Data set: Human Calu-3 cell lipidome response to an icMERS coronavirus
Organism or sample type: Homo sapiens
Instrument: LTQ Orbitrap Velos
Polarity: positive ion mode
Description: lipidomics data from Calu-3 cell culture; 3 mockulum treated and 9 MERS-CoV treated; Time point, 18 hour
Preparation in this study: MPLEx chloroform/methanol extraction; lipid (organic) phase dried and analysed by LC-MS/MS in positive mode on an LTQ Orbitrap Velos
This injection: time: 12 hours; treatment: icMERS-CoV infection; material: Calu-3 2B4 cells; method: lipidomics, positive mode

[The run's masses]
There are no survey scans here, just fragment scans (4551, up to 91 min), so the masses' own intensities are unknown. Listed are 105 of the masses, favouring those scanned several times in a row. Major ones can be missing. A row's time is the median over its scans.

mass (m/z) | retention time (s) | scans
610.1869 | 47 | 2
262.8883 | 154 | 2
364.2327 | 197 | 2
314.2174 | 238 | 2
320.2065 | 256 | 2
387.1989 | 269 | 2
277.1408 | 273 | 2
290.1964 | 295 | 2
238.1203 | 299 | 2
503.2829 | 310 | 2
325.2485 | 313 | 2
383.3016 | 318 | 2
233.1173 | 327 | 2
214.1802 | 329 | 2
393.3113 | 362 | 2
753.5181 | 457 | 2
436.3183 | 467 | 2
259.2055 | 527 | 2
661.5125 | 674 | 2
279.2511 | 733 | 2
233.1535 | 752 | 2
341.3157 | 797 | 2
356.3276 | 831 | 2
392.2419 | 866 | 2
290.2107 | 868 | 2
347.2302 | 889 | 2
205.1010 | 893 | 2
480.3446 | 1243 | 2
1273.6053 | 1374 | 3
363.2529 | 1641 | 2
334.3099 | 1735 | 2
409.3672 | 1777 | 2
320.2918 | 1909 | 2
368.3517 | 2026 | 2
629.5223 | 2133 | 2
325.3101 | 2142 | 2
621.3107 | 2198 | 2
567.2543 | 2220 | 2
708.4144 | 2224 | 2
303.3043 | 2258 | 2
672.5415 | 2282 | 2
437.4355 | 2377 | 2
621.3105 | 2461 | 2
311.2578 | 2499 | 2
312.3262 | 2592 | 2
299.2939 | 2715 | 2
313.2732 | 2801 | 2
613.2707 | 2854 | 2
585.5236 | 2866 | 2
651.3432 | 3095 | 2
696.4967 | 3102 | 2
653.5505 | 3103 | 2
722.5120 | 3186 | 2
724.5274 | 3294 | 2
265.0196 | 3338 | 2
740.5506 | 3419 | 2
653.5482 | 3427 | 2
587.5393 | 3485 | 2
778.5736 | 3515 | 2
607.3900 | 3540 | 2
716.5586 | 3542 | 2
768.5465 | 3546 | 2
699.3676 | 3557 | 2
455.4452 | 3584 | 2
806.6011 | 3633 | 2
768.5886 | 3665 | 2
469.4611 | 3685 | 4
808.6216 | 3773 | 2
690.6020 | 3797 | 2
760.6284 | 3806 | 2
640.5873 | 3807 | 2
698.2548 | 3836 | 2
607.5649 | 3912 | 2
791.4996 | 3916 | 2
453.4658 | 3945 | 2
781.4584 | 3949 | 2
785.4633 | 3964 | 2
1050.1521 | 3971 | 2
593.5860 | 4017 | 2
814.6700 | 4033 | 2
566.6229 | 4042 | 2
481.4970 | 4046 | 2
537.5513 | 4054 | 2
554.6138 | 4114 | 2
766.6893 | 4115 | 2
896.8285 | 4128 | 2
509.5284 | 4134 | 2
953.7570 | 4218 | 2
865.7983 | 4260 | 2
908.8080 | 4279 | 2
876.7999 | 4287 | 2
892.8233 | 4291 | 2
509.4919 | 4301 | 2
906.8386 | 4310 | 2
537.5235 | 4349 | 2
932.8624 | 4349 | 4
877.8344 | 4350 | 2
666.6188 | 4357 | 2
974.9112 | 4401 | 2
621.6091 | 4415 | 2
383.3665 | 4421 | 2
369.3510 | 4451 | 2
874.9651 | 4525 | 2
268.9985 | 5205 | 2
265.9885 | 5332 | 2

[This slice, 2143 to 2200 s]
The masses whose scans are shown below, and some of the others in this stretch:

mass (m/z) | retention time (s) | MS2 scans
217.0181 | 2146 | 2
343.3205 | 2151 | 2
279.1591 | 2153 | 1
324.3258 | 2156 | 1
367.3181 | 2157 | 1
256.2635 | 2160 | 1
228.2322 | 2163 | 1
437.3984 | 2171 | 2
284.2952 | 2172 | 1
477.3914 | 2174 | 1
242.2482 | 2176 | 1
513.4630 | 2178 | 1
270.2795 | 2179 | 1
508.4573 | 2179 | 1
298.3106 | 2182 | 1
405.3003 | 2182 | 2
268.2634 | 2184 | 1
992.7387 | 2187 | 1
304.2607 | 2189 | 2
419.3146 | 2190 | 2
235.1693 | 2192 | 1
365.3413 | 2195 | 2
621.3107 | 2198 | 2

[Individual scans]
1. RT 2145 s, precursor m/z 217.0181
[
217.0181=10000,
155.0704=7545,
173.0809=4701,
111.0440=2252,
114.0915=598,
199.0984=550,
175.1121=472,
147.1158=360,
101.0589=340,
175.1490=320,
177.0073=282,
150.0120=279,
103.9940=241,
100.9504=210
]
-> By mass alone: 111.0440 C6H7O2+.

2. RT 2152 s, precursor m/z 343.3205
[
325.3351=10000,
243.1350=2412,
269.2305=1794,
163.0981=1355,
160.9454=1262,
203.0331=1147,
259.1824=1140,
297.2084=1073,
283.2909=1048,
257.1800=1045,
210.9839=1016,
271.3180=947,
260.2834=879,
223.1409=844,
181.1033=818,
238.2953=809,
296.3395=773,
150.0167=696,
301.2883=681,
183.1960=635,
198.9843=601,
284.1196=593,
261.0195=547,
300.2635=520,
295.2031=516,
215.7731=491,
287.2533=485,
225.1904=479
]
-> Best ion formula, uncertain: C21H43O3+. Much of the strong signal is not assigned to this ion.

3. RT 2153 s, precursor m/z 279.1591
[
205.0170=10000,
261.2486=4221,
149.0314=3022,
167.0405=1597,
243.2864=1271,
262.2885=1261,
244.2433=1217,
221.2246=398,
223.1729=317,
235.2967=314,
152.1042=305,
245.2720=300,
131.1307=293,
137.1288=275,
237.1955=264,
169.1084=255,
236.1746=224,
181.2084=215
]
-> Composition C16H23O4+; not identified further. This scan alone may not settle the call. Much of the strong signal is not assigned to this ion.

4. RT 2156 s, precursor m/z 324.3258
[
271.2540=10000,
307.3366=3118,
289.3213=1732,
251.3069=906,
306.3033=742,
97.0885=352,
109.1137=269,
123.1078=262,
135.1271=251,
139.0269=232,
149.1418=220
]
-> Composition C21H42NO+; not identified further. This scan alone may not settle the call. Much of the strong signal is not assigned to this ion.

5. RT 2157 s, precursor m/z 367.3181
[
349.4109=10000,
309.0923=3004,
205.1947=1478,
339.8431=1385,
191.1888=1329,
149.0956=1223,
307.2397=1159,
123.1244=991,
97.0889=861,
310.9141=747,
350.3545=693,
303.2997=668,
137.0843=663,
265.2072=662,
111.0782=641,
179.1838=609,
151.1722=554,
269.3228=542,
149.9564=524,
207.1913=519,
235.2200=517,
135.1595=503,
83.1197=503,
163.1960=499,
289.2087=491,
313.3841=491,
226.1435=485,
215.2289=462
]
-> Best ion formula, uncertain: C21H44NaO3+. Another ion of the same compound would help confirm this.

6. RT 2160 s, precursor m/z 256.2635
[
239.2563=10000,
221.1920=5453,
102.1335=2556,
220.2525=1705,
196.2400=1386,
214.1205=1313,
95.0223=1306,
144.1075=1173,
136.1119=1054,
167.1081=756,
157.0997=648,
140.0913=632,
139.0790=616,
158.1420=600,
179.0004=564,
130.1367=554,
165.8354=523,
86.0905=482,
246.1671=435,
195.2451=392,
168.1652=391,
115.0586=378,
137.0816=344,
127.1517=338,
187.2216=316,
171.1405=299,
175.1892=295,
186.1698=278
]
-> Best ion formula, uncertain: C16H34NO+. This scan alone may not settle the call.

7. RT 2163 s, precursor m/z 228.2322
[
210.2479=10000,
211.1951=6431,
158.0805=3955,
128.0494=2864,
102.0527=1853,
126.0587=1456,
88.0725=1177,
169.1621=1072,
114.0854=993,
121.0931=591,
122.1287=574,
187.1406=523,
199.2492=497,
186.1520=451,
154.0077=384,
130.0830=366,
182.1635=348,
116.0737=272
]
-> Best ion formula, uncertain: C14H30NO+. This scan alone may not settle the call. Much of the strong signal is not assigned to this ion.

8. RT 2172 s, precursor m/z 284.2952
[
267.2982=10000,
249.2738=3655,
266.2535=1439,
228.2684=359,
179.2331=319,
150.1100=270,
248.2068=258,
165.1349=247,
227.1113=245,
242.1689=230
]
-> Best ion formula, uncertain: C18H38NO+. This scan alone may not settle the call. Much of the strong signal is not assigned to this ion.

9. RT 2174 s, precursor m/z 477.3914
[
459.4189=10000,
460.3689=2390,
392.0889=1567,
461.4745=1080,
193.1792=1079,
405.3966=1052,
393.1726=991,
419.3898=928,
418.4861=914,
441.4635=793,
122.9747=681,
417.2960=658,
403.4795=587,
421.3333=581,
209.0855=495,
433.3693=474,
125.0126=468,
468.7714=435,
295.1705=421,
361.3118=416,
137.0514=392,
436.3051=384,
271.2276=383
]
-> Best ion formula, uncertain: C28H54NaO4+. Another ion of the same compound would help confirm this.

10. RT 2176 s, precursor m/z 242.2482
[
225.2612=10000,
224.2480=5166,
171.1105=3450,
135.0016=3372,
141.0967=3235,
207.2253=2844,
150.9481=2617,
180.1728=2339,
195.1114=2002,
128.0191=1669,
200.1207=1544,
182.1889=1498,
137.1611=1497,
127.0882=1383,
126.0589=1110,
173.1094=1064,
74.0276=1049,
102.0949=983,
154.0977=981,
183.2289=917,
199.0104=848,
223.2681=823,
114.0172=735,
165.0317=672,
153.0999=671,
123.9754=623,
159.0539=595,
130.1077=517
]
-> Best ion formula, uncertain: C15H32NO+. This scan alone may not settle the call. Much of the strong signal is not assigned to this ion.

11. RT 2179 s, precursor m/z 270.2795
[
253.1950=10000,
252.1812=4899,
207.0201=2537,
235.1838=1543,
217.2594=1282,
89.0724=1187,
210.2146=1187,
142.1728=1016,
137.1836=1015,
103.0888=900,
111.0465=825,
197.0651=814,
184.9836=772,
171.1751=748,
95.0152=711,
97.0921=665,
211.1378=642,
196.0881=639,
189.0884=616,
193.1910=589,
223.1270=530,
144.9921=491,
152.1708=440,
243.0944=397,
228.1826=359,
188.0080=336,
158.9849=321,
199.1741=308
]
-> Best ion formula, uncertain: C17H36NO+. This scan alone may not settle the call. Much of the strong signal is not assigned to this ion.

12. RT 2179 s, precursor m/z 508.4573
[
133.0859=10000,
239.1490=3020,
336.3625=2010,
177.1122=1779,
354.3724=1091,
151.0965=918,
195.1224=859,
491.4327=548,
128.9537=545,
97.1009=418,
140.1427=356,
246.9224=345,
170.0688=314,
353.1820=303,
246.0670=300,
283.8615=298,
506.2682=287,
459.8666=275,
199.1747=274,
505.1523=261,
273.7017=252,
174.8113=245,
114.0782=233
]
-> [M+NH4]+ of C28H58O6; a weak lead is 2-[2-[2-[2-(2-octadecoxyethoxy)ethoxy]ethoxy]ethoxy]ethanol, CCCCCCCCCCCCCCCCCCOCCOCCOCCOCCOCCO or something close to it. Likely class: Organooxygen compounds.
Fragment ions: 97.1009 = C7H13+ | 151.0965 = C6H15O4+ | 195.1224 = C8H19O5+ | 239.1490 = C10H23O6+ | 491.4327 = C28H59O6+ (loss of NH3)

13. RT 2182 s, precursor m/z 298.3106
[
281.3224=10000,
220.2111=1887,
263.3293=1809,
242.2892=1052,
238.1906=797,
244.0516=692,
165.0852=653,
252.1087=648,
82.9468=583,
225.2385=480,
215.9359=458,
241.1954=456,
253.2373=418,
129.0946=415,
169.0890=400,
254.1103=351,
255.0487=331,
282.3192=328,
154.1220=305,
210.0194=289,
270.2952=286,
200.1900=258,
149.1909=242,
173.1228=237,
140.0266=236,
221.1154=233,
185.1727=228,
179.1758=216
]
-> Best ion formula, uncertain: C19H40NO+. Much of the strong signal is not assigned to this ion.

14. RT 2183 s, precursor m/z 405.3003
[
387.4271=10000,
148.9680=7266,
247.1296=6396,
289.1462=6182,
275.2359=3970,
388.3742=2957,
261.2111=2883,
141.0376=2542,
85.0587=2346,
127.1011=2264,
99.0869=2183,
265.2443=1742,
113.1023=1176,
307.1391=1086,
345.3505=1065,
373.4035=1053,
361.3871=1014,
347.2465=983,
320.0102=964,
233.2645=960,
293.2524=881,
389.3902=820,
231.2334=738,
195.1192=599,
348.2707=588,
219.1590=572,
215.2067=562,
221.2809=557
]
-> Best ion formula, uncertain: C25H41O4+. This scan alone may not settle the call. Much of the strong signal is not assigned to this ion.

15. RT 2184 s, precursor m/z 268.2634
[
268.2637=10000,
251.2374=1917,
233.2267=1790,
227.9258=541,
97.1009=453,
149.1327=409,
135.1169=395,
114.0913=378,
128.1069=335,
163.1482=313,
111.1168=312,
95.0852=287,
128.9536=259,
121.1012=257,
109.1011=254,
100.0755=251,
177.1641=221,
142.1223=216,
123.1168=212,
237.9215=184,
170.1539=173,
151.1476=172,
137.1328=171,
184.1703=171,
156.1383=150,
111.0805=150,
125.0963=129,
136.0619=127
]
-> A weak lead: FA 17:1 amide, C17H33NO, [M+H]+.
Fragment ions: 95.0852 = C7H11+ (loss of C10H23NO) | 97.1009 = C7H13+ (loss of C10H21NO) | 100.0755 = C5H10NO+ (loss of C12H24) | 109.1011 = C8H13+ (loss of C9H21NO) | 111.0805 = C7H11O+ (loss of C10H23N) | 111.1168 = C8H15+ (loss of C9H19NO) | 114.0913 = C6H12NO+ (loss of C11H22) | 121.1012 = C9H13+ | 123.1168 = C9H15+ (loss of C8H19NO) | 125.0963 = C8H13O+ (loss of C9H21N) | 128.1069 = C7H14NO+ (loss of C10H20) | 135.1169 = C10H15+ | 137.1328 = C10H17+ (loss of C7H17NO) | 142.1223 = C8H16NO+ (loss of C9H18) | 151.1476 = C11H19+ (loss of C6H15NO) | 156.1383 = C9H18NO+ (loss of C8H16) | 170.1539 = C10H20NO+ (loss of C7H14) | 184.1703 = C11H22NO+ (loss of C6H12) | 233.2267 = C17H29+ (loss of H2O + NH3) | 251.2374 = C17H31O+ (loss of NH3) | 268.2637 = C17H34NO+ (precursor)

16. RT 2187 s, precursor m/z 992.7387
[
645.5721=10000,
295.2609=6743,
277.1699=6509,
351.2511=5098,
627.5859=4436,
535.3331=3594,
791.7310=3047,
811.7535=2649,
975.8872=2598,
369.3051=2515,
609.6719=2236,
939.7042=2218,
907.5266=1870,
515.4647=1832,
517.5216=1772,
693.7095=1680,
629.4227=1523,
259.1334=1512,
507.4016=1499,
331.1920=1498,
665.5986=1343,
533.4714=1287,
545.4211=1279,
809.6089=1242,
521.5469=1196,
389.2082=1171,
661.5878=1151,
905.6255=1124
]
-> Best ion formula, uncertain: C57H102NO12+. This scan alone may not settle the call.

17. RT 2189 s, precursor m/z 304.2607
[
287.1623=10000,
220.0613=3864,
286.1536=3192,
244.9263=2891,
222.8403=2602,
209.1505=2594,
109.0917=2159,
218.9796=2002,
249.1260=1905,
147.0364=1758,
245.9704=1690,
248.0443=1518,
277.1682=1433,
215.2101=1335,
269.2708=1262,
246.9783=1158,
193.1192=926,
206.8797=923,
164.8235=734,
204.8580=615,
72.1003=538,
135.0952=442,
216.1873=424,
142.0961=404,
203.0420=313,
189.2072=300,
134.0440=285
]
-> Composition C18H35NNaO+; not identified further. Another ion of the same compound would help confirm this. Much of the strong signal is not assigned to this ion.

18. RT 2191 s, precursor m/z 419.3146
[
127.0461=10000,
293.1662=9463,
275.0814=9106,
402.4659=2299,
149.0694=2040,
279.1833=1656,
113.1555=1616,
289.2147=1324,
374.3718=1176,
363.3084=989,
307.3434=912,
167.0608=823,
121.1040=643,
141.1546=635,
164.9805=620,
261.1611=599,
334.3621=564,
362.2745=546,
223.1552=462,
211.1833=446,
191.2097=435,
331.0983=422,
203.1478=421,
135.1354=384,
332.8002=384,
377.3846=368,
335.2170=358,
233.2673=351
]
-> Composition C26H43O4+; not identified further. This scan alone may not settle the call. Much of the strong signal is not assigned to this ion.

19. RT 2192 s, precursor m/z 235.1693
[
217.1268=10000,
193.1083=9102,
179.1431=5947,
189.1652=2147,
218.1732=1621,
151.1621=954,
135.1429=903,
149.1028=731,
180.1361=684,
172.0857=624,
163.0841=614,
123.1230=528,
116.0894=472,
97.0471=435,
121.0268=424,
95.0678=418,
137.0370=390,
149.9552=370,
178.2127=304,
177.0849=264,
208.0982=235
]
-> Best ion formula, uncertain: C15H23O2+. This scan alone may not settle the call. Much of the strong signal is not assigned to this ion.

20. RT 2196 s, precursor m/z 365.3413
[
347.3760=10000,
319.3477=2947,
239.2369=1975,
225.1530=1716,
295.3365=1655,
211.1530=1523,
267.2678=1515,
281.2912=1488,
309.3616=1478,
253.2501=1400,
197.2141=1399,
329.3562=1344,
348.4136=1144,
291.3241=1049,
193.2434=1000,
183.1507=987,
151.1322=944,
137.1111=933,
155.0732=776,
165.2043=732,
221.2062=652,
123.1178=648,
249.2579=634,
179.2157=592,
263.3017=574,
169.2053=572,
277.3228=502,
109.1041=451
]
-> Composition C24H45O2+; not identified further. This scan alone may not settle the call. Much of the strong signal is not assigned to this ion.

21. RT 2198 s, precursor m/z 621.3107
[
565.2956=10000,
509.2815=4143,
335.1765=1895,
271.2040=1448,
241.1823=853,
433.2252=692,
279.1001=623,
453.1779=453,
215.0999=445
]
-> Composition C33H51O7P2+; not identified further. This scan alone may not settle the call. Much of the strong signal is not assigned to this ion.

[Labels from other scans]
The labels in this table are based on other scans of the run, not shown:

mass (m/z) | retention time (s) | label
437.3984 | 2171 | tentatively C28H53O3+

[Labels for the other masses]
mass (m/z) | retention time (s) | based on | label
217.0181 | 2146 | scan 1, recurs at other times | unlabelled (perhaps background, or a peak's tail)
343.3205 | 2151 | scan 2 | tentatively C21H43O3+ (the spectrum may be mixed)
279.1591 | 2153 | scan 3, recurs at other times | probably C16H23O4+ (the spectrum may be mixed) (perhaps background, or a peak's tail)
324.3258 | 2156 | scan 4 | probably C21H42NO+ (the spectrum may be mixed)
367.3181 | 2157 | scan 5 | tentatively C21H44NaO3+
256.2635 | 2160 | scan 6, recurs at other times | tentatively C16H34NO+ (perhaps background, or a peak's tail)
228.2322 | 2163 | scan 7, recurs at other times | tentatively C14H30NO+ (the spectrum may be mixed) (perhaps background, or a peak's tail)
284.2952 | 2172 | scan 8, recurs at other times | tentatively C18H38NO+ (the spectrum may be mixed) (perhaps background, or a peak's tail)
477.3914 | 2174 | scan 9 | tentatively C28H54NaO4+
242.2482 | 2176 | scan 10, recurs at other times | tentatively C15H32NO+ (the spectrum may be mixed) (perhaps background, or a peak's tail)
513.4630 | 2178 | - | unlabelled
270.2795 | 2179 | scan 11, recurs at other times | tentatively C17H36NO+ (the spectrum may be mixed) (perhaps background, or a peak's tail)
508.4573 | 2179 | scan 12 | tentatively 2-[2-[2-[2-(2-octadecoxyethoxy)ethoxy]ethoxy]ethoxy]ethanol or an isomer, C28H58O6 [M+NH4]+, usually a lab contaminant
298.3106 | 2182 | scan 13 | tentatively C19H40NO+ (the spectrum may be mixed)
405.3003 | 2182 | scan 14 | tentatively C25H41O4+ (the spectrum may be mixed)
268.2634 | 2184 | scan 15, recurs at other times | tentatively FA 17:1 amide, C17H33NO [M+H]+, usually a lab contaminant (perhaps background, or a peak's tail)
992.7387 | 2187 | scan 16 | tentatively C57H102NO12+
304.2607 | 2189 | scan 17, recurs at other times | probably C18H35NNaO+ (the spectrum may be mixed) (perhaps background, or a peak's tail)
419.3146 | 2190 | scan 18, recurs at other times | probably C26H43O4+ (the spectrum may be mixed) (perhaps background, or a peak's tail)
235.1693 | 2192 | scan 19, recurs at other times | tentatively C15H23O2+ (the spectrum may be mixed) (perhaps background, or a peak's tail)
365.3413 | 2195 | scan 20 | probably C24H45O2+ (the spectrum may be mixed)
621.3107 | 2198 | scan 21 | probably C33H51O7P2+ (the spectrum may be mixed)